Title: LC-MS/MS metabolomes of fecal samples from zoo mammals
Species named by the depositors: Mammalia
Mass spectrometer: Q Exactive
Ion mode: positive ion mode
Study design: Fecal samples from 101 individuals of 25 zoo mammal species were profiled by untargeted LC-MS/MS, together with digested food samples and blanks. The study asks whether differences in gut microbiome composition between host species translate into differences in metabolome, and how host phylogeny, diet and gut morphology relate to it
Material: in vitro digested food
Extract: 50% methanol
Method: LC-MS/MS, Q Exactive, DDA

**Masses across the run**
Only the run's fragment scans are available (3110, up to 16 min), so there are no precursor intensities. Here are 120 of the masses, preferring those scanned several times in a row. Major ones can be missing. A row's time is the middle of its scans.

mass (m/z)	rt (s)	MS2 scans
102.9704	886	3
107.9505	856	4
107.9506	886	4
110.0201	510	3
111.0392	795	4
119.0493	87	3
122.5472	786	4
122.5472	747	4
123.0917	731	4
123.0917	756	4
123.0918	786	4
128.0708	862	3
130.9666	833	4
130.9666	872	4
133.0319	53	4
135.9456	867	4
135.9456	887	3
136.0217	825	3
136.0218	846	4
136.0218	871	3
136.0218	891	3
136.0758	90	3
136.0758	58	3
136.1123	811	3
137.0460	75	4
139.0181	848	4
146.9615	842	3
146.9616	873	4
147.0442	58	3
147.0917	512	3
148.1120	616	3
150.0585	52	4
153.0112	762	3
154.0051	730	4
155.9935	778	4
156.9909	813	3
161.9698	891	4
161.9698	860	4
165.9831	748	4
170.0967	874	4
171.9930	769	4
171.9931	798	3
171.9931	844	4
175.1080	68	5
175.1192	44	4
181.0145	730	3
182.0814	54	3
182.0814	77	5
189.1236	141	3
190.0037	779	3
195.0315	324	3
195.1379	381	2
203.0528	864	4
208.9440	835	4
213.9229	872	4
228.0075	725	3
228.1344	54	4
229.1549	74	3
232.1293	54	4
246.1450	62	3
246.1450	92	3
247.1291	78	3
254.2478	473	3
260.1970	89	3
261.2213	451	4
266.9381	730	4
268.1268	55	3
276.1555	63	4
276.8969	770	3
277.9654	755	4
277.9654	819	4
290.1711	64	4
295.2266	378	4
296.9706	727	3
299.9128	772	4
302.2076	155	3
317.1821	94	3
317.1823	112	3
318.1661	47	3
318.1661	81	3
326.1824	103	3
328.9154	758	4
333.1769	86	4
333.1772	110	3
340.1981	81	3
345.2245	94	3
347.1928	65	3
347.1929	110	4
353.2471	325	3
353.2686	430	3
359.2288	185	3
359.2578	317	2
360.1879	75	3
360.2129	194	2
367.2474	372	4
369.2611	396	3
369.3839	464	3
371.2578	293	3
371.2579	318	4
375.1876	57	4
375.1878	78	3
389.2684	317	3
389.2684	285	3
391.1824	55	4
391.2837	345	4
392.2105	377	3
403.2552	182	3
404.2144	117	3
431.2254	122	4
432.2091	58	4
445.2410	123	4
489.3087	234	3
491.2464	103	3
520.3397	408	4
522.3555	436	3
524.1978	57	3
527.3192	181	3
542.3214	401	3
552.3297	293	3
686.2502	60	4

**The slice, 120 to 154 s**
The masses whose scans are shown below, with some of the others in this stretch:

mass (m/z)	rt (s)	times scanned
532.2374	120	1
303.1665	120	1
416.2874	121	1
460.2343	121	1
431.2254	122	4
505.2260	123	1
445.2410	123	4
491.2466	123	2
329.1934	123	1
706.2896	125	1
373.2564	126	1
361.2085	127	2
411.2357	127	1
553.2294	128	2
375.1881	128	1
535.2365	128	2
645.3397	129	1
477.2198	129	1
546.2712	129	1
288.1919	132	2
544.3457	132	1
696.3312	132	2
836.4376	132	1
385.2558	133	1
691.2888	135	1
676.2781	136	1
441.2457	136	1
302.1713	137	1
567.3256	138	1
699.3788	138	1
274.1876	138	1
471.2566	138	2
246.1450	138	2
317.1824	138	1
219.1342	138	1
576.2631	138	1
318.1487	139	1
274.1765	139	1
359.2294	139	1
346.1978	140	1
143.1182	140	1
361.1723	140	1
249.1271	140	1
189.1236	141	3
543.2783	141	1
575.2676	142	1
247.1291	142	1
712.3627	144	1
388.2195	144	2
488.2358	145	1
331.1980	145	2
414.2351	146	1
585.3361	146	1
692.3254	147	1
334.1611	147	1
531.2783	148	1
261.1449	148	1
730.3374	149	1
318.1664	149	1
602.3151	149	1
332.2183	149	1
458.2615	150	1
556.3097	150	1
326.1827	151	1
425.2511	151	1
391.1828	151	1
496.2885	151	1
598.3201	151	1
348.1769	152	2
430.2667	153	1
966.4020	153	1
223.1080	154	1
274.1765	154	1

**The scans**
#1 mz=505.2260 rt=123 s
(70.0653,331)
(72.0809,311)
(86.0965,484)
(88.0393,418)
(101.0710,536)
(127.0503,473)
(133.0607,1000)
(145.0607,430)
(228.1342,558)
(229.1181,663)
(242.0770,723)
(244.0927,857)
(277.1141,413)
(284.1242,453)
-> By mass alone: 145.0607 C5H9N2O3+, 127.0503 C5H7N2O2+, 101.0710 C4H9N2O+, 88.0393 C3H6NO2+, 86.0965 C5H12N+, 72.0809 C4H10N+, 70.0653 C4H8N+. Often a marker: 86.0965 (leucine or isoleucine immonium), 70.0653 (proline immonium); isomers are possible. No confident formula. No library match.

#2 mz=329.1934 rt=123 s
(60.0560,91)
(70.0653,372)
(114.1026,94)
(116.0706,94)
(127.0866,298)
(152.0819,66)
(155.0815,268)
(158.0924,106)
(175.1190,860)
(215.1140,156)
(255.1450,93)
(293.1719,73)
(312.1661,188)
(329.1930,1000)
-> Tentatively H-Gly-Pro-Arg-OH, NCC(=O)N1CCCC1C(=O)NC(CCCN=C(N)N)C(=O)O or a related isomer (C13H24N6O4, [M+H]+). Likely class: Polypeptides.
Candidates for C13H24N6O4 [M+H]+, with the chance of each: H-Gly-Pro-Arg-OH, NCC(=O)N1CCCC1C(=O)NC(CCCN=C(N)N)C(=O)O, p=0.43; other, p=0.57
Peak formulas, by exact mass: 70.0653: C4H8N+; 114.1026: C5H12N3+; 116.0706: C5H10NO2+; 127.0866: C6H11N2O+; 152.0819: C7H10N3O+; 155.0815: C7H11N2O2+; 158.0924: C6H12N3O2+; 175.1190: C6H15N4O2+; 215.1140: C8H15N4O3+; 255.1450: C11H19N4O3+; 293.1719: C13H21N6O2+; 312.1661: C13H22N5O4+; 329.1930: C13H25N6O4+ (precursor)

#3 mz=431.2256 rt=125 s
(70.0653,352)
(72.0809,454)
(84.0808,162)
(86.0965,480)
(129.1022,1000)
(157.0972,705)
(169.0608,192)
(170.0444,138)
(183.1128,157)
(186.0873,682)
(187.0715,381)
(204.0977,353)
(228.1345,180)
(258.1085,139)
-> C17H31N6O7+; most likely C17H30N6O7 as [M+H]+. No structure assigned. A better scan would help confirm this.
Candidates for C17H30N6O7 [M+H]+, with the chance of each: CC(NC(=O)C(CCC(N)=O)NC(=O)CN)C(=O)NCC(=O)NC(C(=O)O)C(C)C (in silico), p=0.10; CC(NC(=O)CN)C(=O)NCC(=O)NC(C)C(=O)NCC(=O)NC(C(=O)O)C(C)C, p=0.03; other, p=0.87
Peak formulas, by exact mass: 70.0653: C4H8N+; 72.0809: C4H10N+; 84.0808: C5H10N+; 86.0965: C5H12N+; 129.1022: C6H13N2O+; 157.0972: C7H13N2O2+; 169.0608: C7H9N2O3+; 170.0444: C7H8NO4+; 183.1128: C9H15N2O2+; 186.0873: C7H12N3O3+; 187.0715: C7H11N2O4+; 204.0977: C7H14N3O4+; 228.1345: C10H18N3O3+; 258.1085: C10H16N3O5+

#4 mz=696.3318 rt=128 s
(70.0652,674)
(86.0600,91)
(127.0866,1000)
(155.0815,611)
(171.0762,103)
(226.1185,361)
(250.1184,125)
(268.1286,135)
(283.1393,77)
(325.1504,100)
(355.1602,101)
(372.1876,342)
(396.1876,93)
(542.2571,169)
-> C29H46N9O11+; most likely C29H45N9O11 as [M+H]+. No structure assigned.
Candidates for C29H45N9O11 [M+H]+, with the chance of each: CC(NC(=O)CNC(=O)C(CCC(N)=O)NC(=O)C1CCCN1C(=O)CNC(=O)C1CC(O)CN1C(=O)C1CCCN1C(=O)CN)C(=O)O (in silico), p=0.21; other, p=0.79
Peak formulas, by exact mass: 70.0652: C4H8N+; 86.0600: C4H8NO+; 127.0866: C6H11N2O+; 155.0815: C7H11N2O2+; 171.0762: C7H11N2O3+; 226.1185: C10H16N3O3+; 250.1184: C12H16N3O3+; 268.1286: C12H18N3O4+; 542.2571: C22H36N7O9+

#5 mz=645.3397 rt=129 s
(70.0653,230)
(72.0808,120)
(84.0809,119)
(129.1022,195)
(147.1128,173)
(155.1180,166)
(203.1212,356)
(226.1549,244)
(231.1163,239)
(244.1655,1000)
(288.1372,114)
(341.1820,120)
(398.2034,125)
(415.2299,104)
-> C26H46N9O10+; most likely C26H45N9O10 as [M+H]+. No structure assigned. The selected precursor is its M+1 isotope peak.

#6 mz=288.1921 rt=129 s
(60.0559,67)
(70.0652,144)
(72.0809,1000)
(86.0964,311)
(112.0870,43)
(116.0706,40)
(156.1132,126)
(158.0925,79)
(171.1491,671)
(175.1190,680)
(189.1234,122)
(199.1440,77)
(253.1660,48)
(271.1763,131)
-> C13H26N3O4+; most likely C13H25N3O4 as [M+H]+. No structure assigned. A better scan would help confirm this.
Candidates for C13H25N3O4 [M+H]+, with the chance of each: Val-Val-Ala, CC(NC(=O)C(NC(=O)C(N)C(C)C)C(C)C)C(=O)O, p=0.19; Val-Ala-Val, CC(NC(=O)C(N)C(C)C)C(=O)NC(C(=O)O)C(C)C, p=0.05; other, p=0.76
Peak formulas, by exact mass: 70.0652: C4H8N+; 72.0809: C4H10N+; 86.0964: C5H12N+; 112.0870: C5H10N3+; 116.0706: C5H10NO2+; 156.1132: C7H14N3O+; 158.0925: C6H12N3O2+; 171.1491: C9H19N2O+; 189.1234: C8H17N2O3+; 199.1440: C10H19N2O2+

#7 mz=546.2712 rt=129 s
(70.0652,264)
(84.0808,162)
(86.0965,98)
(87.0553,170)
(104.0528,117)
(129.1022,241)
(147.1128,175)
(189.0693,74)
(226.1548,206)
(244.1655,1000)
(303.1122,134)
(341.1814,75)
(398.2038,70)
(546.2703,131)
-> By mass alone: 147.1128 C6H15N2O2+, 129.1022 C6H13N2O+, 87.0553 C3H7N2O+, 86.0965 C5H12N+, 84.0808 C5H10N+, 70.0652 C4H8N+. Often a marker: 84.0808 (lysine or pipecolate immonium), 70.0652 (proline immonium); isomers are possible. No confident formula. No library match.

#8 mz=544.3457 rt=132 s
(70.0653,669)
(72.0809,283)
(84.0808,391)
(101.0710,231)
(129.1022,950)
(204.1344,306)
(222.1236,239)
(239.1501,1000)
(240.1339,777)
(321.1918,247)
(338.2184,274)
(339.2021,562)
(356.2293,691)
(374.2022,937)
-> Ion formula probably C24H46N7O7+.
Peak formulas, by exact mass: 70.0653: C4H8N+; 72.0809: C4H10N+; 84.0808: C5H10N+; 101.0710: C4H9N2O+; 129.1022: C6H13N2O+; 204.1344: C8H18N3O3+; 222.1236: C11H16N3O2+; 239.1501: C11H19N4O2+; 240.1339: C11H18N3O3+; 339.2021: C16H27N4O4+; 356.2293: C16H30N5O4+; 374.2022: C15H28N5O6+

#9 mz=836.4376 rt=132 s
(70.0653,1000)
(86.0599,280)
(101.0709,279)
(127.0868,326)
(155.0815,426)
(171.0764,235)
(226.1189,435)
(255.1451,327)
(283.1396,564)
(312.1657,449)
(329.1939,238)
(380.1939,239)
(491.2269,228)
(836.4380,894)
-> C35H58N13O11+; most likely C35H57N13O11 as [M+H]+. No structure assigned.
Candidates for C35H57N13O11 [M+H]+, with the chance of each: CC(O)C(NC(=O)CNC(=O)C(Cc1ccc(O)cc1)NC(=O)C(N)CO)C(=O)NC(CCCN=C(N)N)C(=O)N1CCCC1C(=O)NC(CCCN=C(N)N)C(=O)O, p=0.34; CC(NC(=O)C1CCCN1C(=O)CN)C(=O)NCC(=O)N1CCCC1C(=O)NC(CCC(N)=O)C(=O)NCC(=O)N1CCCC1C(=O)NC(CCCN=C(N)N)C(=O)O, p=0.13; other, p=0.53
Peak formulas, by exact mass: 70.0653: C4H8N+; 86.0599: C4H8NO+; 101.0709: C4H9N2O+; 127.0868: C6H11N2O+; 155.0815: C7H11N2O2+; 171.0764: C7H11N2O3+; 226.1189: C10H16N3O3+; 255.1451: C11H19N4O3+; 836.4380: C35H58N13O11+ (precursor)

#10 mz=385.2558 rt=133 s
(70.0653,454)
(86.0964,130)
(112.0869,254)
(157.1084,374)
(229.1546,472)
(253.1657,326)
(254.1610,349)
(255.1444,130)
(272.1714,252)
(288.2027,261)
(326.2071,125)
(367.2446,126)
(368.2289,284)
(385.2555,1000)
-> Tentatively Ile-Pro-Arg, CCC(C)C(N)C(=O)N1CCCC1C(=O)NC(CCCN=C(N)N)C(=O)O or a related isomer (C17H32N6O4, [M+H]+).
Peak formulas, by exact mass: 70.0653: C4H8N+; 86.0964: C5H12N+; 112.0869: C5H10N3+; 157.1084: C6H13N4O+; 229.1546: C11H21N2O3+; 253.1657: C12H21N4O2+; 254.1610: C11H20N5O2+; 255.1444: C11H19N4O3+; 272.1714: C11H22N5O3+; 288.2027: C12H26N5O3+; 326.2071: C16H28N3O4+; 367.2446: C17H31N6O3+; 368.2289: C17H30N5O4+; 385.2555: C17H33N6O4+ (precursor)

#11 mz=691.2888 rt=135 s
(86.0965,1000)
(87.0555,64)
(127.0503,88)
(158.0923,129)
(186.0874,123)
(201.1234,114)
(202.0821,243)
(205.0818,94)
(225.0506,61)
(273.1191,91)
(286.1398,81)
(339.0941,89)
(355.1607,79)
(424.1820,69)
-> By mass alone: 158.0923 C6H12N3O2+, 127.0503 C5H7N2O2+, 87.0555 C3H7N2O+, 86.0965 C5H12N+. No confident formula. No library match.

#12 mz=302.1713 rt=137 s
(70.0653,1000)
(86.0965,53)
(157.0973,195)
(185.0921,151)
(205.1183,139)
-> Tentatively Ser-Pro-Val, CC(C)C(NC(=O)C1CCCN1C(=O)C(N)CO)C(=O)O or a related isomer (C13H23N3O5, [M+H]+). Likely class: Carboxylic acids and derivatives.
Candidates for C13H23N3O5 [M+H]+, with the chance of each: Ser-Pro-Val, CC(C)C(NC(=O)C1CCCN1C(=O)C(N)CO)C(=O)O, p=0.41; other, p=0.59
Peak formulas, by exact mass: 70.0653: C4H8N+; 86.0965: C5H12N+; 157.0973: C7H13N2O2+; 185.0921: C8H13N2O3+; 205.1183: C8H17N2O4+

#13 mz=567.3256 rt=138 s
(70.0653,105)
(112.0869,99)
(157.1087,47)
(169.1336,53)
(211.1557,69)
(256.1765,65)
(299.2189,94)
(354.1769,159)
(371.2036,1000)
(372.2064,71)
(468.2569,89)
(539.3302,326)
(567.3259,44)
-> Neutral losses: CO to 539.3302. By mass alone: 169.1336 C9H17N2O+, 112.0869 C5H10N3+, 70.0653 C4H8N+. No confident formula. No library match.

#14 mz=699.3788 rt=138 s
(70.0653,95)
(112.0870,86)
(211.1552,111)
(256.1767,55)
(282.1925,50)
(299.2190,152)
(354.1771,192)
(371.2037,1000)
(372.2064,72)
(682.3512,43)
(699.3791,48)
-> By mass alone: 112.0870 C5H10N3+, 70.0653 C4H8N+. No confident formula. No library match.

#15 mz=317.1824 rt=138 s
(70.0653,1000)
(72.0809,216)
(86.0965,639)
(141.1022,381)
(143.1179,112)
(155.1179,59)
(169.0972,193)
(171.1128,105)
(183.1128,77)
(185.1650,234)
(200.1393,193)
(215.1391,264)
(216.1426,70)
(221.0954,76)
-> C13H25N4O5+; most likely C13H24N4O5 as [M+H]+. No structure assigned. A better scan would help confirm this.
Peak formulas, by exact mass: 70.0653: C4H8N+; 72.0809: C4H10N+; 86.0965: C5H12N+; 141.1022: C7H13N2O+; 143.1179: C7H15N2O+; 155.1179: C8H15N2O+; 169.0972: C8H13N2O2+; 171.1128: C8H15N2O2+; 183.1128: C9H15N2O2+; 185.1650: C10H21N2O+; 200.1393: C9H18N3O2+; 215.1391: C10H19N2O3+

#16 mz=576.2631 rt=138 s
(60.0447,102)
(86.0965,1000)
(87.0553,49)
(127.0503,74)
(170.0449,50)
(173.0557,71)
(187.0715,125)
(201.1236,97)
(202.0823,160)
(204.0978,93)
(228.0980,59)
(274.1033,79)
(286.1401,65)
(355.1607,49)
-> By mass alone: 173.0557 C6H9N2O4+, 170.0449 C7H8NO4+, 127.0503 C5H7N2O2+, 86.0965 C5H12N+, 60.0447 C2H6NO+. Often a marker: 86.0965 (leucine or isoleucine immonium); isomers are possible. Candidate ion formulas, none certain: C22H38N7O11+, score 0.11. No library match.

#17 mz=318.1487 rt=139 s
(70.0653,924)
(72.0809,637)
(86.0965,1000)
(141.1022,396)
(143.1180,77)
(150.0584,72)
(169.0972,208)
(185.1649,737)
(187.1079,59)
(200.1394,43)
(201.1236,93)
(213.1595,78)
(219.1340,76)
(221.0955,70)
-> Tentatively Pro-Ala-Met, CSCCC(NC(=O)C(C)NC(=O)C1CCCN1)C(=O)O or a related isomer (C13H23N3O4S, [M+H]+). Likely class: Carboxylic acids and derivatives.
Peak formulas, by exact mass: 70.0653: C4H8N+; 72.0809: C4H10N+; 86.0965: C5H12N+; 141.1022: C7H13N2O+; 143.1180: C7H15N2O+; 150.0584: C5H12NO2S+; 169.0972: C8H13N2O2+; 185.1649: C10H21N2O+; 187.1079: C8H15N2O3+; 200.1394: C9H18N3O2+; 201.1236: C9H17N2O3+; 213.1595: C11H21N2O2+; 219.1340: C9H19N2O4+; 221.0955: C8H17N2O3S+

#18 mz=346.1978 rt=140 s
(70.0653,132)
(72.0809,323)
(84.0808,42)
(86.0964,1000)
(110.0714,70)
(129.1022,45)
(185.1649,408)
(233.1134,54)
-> C15H28N3O6+; most likely C15H27N3O6 as [M+H]+. No structure assigned. Likely class: Polypeptides.
Candidates for C15H27N3O6 [M+H]+, with the chance of each: Val-Leu-Asp, CC(C)CC(NC(=O)C(N)C(C)C)C(=O)NC(CC(=O)O)C(=O)O, p=0.11; Val-Ile-Asp, CCC(C)C(NC(=O)C(N)C(C)C)C(=O)NC(CC(=O)O)C(=O)O, p=0.05; Leu-Val-Asp, CC(C)CC(N)C(=O)NC(C(=O)NC(CC(=O)O)C(=O)O)C(C)C, p=0.03; other, p=0.81
Peak formulas, by exact mass: 70.0653: C4H8N+; 72.0809: C4H10N+; 84.0808: C5H10N+; 86.0964: C5H12N+; 110.0714: C5H8N3+; 129.1022: C6H13N2O+; 185.1649: C10H21N2O+; 233.1134: C9H17N2O5+

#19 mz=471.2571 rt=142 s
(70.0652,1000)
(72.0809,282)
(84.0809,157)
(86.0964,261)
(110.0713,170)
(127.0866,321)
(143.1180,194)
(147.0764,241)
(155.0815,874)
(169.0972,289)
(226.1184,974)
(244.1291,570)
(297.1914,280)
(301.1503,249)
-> C20H35N6O7+; most likely C20H34N6O7 as [M+H]+. No structure assigned. Likely class: Polypeptides.
Peak formulas, by exact mass: 70.0652: C4H8N+; 72.0809: C4H10N+; 84.0809: C5H10N+; 86.0964: C5H12N+; 110.0713: C5H8N3+; 127.0866: C6H11N2O+; 143.1180: C7H15N2O+; 147.0764: C5H11N2O3+; 155.0815: C7H11N2O2+; 169.0972: C8H13N2O2+; 226.1184: C10H16N3O3+; 244.1291: C10H18N3O4+; 301.1503: C12H21N4O5+

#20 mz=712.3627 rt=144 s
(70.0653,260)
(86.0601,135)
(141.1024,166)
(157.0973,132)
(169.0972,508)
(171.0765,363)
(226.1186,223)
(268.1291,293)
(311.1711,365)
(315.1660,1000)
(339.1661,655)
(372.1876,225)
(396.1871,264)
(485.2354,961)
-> By mass alone: 171.0765 C7H11N2O3+, 169.0972 C8H13N2O2+, 157.0973 C7H13N2O2+, 141.1024 C7H13N2O+, 86.0601 C4H8NO+, 70.0653 C4H8N+. Often a marker: 70.0653 (proline immonium); isomers are possible. No confident formula. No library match.

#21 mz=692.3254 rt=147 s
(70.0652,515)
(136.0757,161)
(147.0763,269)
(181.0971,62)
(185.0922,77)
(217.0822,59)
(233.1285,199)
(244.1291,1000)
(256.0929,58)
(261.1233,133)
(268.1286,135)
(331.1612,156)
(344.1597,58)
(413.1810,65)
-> By mass alone: 147.0763 C5H11N2O3+, 136.0757 C8H10NO+, 70.0652 C4H8N+. Often a marker: 136.0757 (tyrosine immonium), 70.0652 (proline immonium); isomers are possible. No confident formula. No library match.

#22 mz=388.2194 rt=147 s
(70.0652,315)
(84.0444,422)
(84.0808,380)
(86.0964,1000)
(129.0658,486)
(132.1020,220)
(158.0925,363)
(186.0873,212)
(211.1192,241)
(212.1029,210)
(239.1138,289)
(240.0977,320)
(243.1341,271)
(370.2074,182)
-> Tentatively Gln-Gln-Leu, CC(C)CC(NC(=O)C(CCC(N)=O)NC(=O)C(N)CCC(N)=O)C(=O)O or a related isomer (C16H29N5O6, [M+H]+). Likely class: Polypeptides.
Candidates for C16H29N5O6 [M+H]+, with the chance of each: Gln-Gln-Leu, CC(C)CC(NC(=O)C(CCC(N)=O)NC(=O)C(N)CCC(N)=O)C(=O)O, p=0.43; Gln-Gln-Ile, CCC(C)C(NC(=O)C(CCC(N)=O)NC(=O)C(N)CCC(N)=O)C(=O)O, p=0.10; other, p=0.47
Peak formulas, by exact mass: 70.0652: C4H8N+; 84.0444: C4H6NO+; 84.0808: C5H10N+; 86.0964: C5H12N+; 129.0658: C5H9N2O2+; 132.1020: C6H14NO2+; 158.0925: C6H12N3O2+; 186.0873: C7H12N3O3+; 211.1192: C9H15N4O2+; 212.1029: C9H14N3O3+; 239.1138: C10H15N4O3+; 240.0977: C10H14N3O4+; 243.1341: C11H19N2O4+; 370.2074: C16H28N5O5+

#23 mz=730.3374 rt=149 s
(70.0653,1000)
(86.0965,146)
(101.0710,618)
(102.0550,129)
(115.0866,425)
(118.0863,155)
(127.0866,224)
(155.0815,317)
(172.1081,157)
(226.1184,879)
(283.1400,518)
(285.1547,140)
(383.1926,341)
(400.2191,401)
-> By mass alone: 172.1081 C7H14N3O2+, 155.0815 C7H11N2O2+, 127.0866 C6H11N2O+, 118.0863 C5H12NO2+, 115.0866 C5H11N2O+, 102.0550 C4H8NO2+, 101.0710 C4H9N2O+, 86.0965 C5H12N+, 70.0653 C4H8N+. Often a marker: 70.0653 (proline immonium); isomers are possible. No confident formula. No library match.

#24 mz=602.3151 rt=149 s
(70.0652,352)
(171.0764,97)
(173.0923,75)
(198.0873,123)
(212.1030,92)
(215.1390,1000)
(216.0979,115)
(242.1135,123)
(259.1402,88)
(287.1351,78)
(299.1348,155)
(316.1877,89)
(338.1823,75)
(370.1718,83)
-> C25H44N7O10+; most likely C25H43N7O10 as [M+H]+. No structure assigned.
Peak formulas, by exact mass: 70.0652: C4H8N+; 171.0764: C7H11N2O3+; 173.0923: C7H13N2O3+; 198.0873: C8H12N3O3+; 212.1030: C9H14N3O3+; 215.1390: C10H19N2O3+; 216.0979: C8H14N3O4+; 242.1135: C10H16N3O4+; 259.1402: C10H19N4O4+; 287.1351: C11H19N4O5+

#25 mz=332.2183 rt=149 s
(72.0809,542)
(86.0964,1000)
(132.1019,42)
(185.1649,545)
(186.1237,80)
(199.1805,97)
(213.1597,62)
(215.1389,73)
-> C15H30N3O5+; most likely C15H29N3O5 as [M+H]+. No structure assigned.
Candidates for C15H29N3O5 [M+H]+, with the chance of each: Leu-Val-Thr, CC(C)CC(N)C(=O)NC(C(=O)NC(C(=O)O)C(C)O)C(C)C, p=0.09; Ile-Val-Thr, CCC(C)C(N)C(=O)NC(C(=O)NC(C(=O)O)C(C)O)C(C)C, p=0.03; other, p=0.88
Peak formulas, by exact mass: 72.0809: C4H10N+; 86.0964: C5H12N+; 132.1019: C6H14NO2+; 185.1649: C10H21N2O+; 186.1237: C8H16N3O2+; 199.1805: C11H23N2O+; 213.1597: C11H21N2O2+; 215.1389: C10H19N2O3+

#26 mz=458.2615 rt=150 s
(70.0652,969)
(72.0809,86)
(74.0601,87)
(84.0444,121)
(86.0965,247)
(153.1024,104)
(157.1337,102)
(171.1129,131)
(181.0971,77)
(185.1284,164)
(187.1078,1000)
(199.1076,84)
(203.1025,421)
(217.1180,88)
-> C20H36N5O7+; most likely C20H35N5O7 as [M+H]+. No structure assigned. Likely class: Polypeptides.
Peak formulas, by exact mass: 70.0652: C4H8N+; 72.0809: C4H10N+; 74.0601: C3H8NO+; 84.0444: C4H6NO+; 86.0965: C5H12N+; 153.1024: C8H13N2O+; 157.1337: C8H17N2O+; 171.1129: C8H15N2O2+; 181.0971: C9H13N2O2+; 185.1284: C9H17N2O2+; 187.1078: C8H15N2O3+; 199.1076: C9H15N2O3+; 203.1025: C8H15N2O4+; 217.1180: C9H17N2O4+

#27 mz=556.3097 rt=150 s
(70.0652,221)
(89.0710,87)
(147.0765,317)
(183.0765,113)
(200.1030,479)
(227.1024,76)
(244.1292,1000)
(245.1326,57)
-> Ion formula probably C24H42N7O8+.
Peak formulas, by exact mass: 70.0652: C4H8N+; 89.0710: C3H9N2O+; 147.0765: C5H11N2O3+; 183.0765: C8H11N2O3+; 200.1030: C8H14N3O3+; 227.1024: C10H15N2O4+; 244.1292: C10H18N3O4+

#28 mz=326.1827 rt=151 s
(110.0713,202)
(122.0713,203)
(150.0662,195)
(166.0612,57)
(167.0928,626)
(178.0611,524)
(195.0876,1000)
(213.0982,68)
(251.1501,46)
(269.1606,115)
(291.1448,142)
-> C14H24N5O4+; most likely C14H23N5O4 as [M+H]+. No structure assigned. Likely class: Polypeptides.
Peak formulas, by exact mass: 110.0713: C5H8N3+; 122.0713: C6H8N3+; 150.0662: C7H8N3O+; 166.0612: C7H8N3O2+; 167.0928: C7H11N4O+; 178.0611: C8H8N3O2+; 195.0876: C8H11N4O2+; 213.0982: C8H13N4O3+; 251.1501: C12H19N4O2+; 269.1606: C12H21N4O3+; 291.1448: C14H19N4O3+

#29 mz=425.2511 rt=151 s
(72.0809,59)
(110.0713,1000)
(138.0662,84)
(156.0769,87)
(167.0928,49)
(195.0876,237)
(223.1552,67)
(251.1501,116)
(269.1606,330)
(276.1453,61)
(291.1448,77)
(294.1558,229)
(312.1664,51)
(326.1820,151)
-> C19H33N6O5+; most likely C19H32N6O5 as [M+H]+. No structure assigned. Likely class: Polypeptides.
Candidates for C19H32N6O5 [M+H]+, with the chance of each: CCC(C)C(NC(=O)C(Cc1cnc[nH]1)NC(=O)CNC(=O)C(N)C(C)C)C(=O)O (in silico), p=0.06; CC(C)CC(NC(=O)C(Cc1cnc[nH]1)NC(=O)CNC(=O)C(N)C(C)C)C(=O)O (in silico), p=0.04; other, p=0.90
Peak formulas, by exact mass: 72.0809: C4H10N+; 110.0713: C5H8N3+; 138.0662: C6H8N3O+; 156.0769: C6H10N3O2+; 167.0928: C7H11N4O+; 195.0876: C8H11N4O2+; 223.1552: C11H19N4O+; 251.1501: C12H19N4O2+; 269.1606: C12H21N4O3+; 276.1453: C13H18N5O2+; 291.1448: C14H19N4O3+; 294.1558: C13H20N5O3+; 312.1664: C13H22N5O4+; 326.1820: C14H24N5O4+

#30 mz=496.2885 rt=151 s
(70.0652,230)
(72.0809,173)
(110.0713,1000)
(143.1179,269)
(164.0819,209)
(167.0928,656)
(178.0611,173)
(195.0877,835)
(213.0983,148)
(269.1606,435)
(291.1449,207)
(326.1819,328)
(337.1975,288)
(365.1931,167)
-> By mass alone: 167.0928 C7H11N4O+, 143.1179 C7H15N2O+, 110.0713 C5H8N3+, 72.0809 C4H10N+, 70.0652 C4H8N+. Often a marker: 110.0713 (histidine immonium), 70.0652 (proline immonium); isomers are possible. Candidate ion formulas, none certain: C22H38N7O6+, score 0.10. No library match.

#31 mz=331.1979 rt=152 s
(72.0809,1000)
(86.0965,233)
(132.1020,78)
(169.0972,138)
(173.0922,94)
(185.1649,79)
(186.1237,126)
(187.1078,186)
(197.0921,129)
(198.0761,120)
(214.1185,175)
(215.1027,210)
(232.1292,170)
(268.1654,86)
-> Tentatively Val-Asn-Val, CC(C)C(N)C(=O)NC(CC(N)=O)C(=O)NC(C(=O)O)C(C)C or a related isomer (C14H26N4O5, [M+H]+).
Peak formulas, by exact mass: 72.0809: C4H10N+; 86.0965: C5H12N+; 132.1020: C6H14NO2+; 169.0972: C8H13N2O2+; 173.0922: C7H13N2O3+; 185.1649: C10H21N2O+; 186.1237: C8H16N3O2+; 187.1078: C8H15N2O3+; 197.0921: C9H13N2O3+; 198.0761: C9H12NO4+; 214.1185: C9H16N3O3+; 215.1027: C9H15N2O4+; 232.1292: C9H18N3O4+; 268.1654: C13H22N3O3+

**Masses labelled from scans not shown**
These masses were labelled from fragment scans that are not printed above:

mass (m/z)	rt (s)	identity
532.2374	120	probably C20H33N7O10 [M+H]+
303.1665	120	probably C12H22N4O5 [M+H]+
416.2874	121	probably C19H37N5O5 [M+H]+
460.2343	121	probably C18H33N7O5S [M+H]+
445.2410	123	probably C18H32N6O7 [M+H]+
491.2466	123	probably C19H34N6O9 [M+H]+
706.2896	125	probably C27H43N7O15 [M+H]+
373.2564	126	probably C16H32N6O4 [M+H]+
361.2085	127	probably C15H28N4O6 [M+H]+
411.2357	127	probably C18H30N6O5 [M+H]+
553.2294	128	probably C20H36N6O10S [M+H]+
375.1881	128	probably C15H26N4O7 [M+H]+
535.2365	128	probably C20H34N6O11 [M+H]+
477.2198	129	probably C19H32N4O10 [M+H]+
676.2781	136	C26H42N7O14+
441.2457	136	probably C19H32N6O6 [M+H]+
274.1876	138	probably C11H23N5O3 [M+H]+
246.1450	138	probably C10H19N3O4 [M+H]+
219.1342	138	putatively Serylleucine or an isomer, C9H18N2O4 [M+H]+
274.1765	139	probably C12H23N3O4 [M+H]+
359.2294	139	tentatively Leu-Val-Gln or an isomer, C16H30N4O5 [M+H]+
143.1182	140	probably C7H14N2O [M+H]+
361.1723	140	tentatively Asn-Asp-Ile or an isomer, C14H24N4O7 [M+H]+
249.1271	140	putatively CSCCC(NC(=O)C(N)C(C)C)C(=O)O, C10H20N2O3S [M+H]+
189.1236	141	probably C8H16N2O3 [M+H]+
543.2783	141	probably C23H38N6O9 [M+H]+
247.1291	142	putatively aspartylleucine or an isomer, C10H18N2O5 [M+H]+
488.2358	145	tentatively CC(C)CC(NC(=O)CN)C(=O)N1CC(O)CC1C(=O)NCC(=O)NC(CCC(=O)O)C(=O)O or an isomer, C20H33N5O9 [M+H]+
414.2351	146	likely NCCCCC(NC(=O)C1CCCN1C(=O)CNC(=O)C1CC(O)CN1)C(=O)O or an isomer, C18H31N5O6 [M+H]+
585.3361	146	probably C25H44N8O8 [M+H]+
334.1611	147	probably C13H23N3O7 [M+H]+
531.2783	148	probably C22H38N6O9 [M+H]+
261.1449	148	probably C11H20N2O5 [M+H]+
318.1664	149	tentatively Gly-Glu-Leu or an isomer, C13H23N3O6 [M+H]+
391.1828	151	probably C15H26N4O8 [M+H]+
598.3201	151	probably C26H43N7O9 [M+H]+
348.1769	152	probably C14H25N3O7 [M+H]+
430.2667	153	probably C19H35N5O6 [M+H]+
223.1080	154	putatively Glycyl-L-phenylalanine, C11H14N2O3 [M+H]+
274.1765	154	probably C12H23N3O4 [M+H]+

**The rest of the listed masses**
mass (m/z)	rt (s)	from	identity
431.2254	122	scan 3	probably C17H30N6O7 [M+H]+
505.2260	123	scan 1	unknown
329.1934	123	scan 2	tentatively H-Gly-Pro-Arg-OH or an isomer, C13H24N6O4 [M+H]+
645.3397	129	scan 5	perhaps an isotope peak of C26H46N9O10+
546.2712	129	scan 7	unknown
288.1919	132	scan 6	probably C13H25N3O4 [M+H]+
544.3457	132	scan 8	tentatively C24H46N7O7+
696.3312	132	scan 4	probably C29H45N9O11 [M+H]+
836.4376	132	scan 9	probably C35H57N13O11 [M+H]+
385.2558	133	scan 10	tentatively Ile-Pro-Arg or an isomer, C17H32N6O4 [M+H]+
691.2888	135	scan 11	unknown
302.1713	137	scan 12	tentatively Ser-Pro-Val or an isomer, C13H23N3O5 [M+H]+
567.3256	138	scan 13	unknown
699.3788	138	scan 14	unknown
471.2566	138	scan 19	probably C20H34N6O7 [M+H]+
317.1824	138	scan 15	probably C13H24N4O5 [M+H]+
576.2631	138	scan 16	unknown
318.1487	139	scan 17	tentatively Pro-Ala-Met or an isomer, C13H23N3O4S [M+H]+
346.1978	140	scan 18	probably C15H27N3O6 [M+H]+
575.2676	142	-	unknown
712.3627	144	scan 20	unknown
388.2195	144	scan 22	tentatively Gln-Gln-Leu or an isomer, C16H29N5O6 [M+H]+
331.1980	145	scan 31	tentatively Val-Asn-Val or an isomer, C14H26N4O5 [M+H]+
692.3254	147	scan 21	unknown
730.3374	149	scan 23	unknown
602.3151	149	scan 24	probably C25H43N7O10 [M+H]+
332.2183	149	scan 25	probably C15H29N3O5 [M+H]+
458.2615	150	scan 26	probably C20H35N5O7 [M+H]+
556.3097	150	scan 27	tentatively C24H42N7O8+
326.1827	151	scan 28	probably C14H23N5O4 [M+H]+
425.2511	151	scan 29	probably C19H32N6O5 [M+H]+
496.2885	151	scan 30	unknown
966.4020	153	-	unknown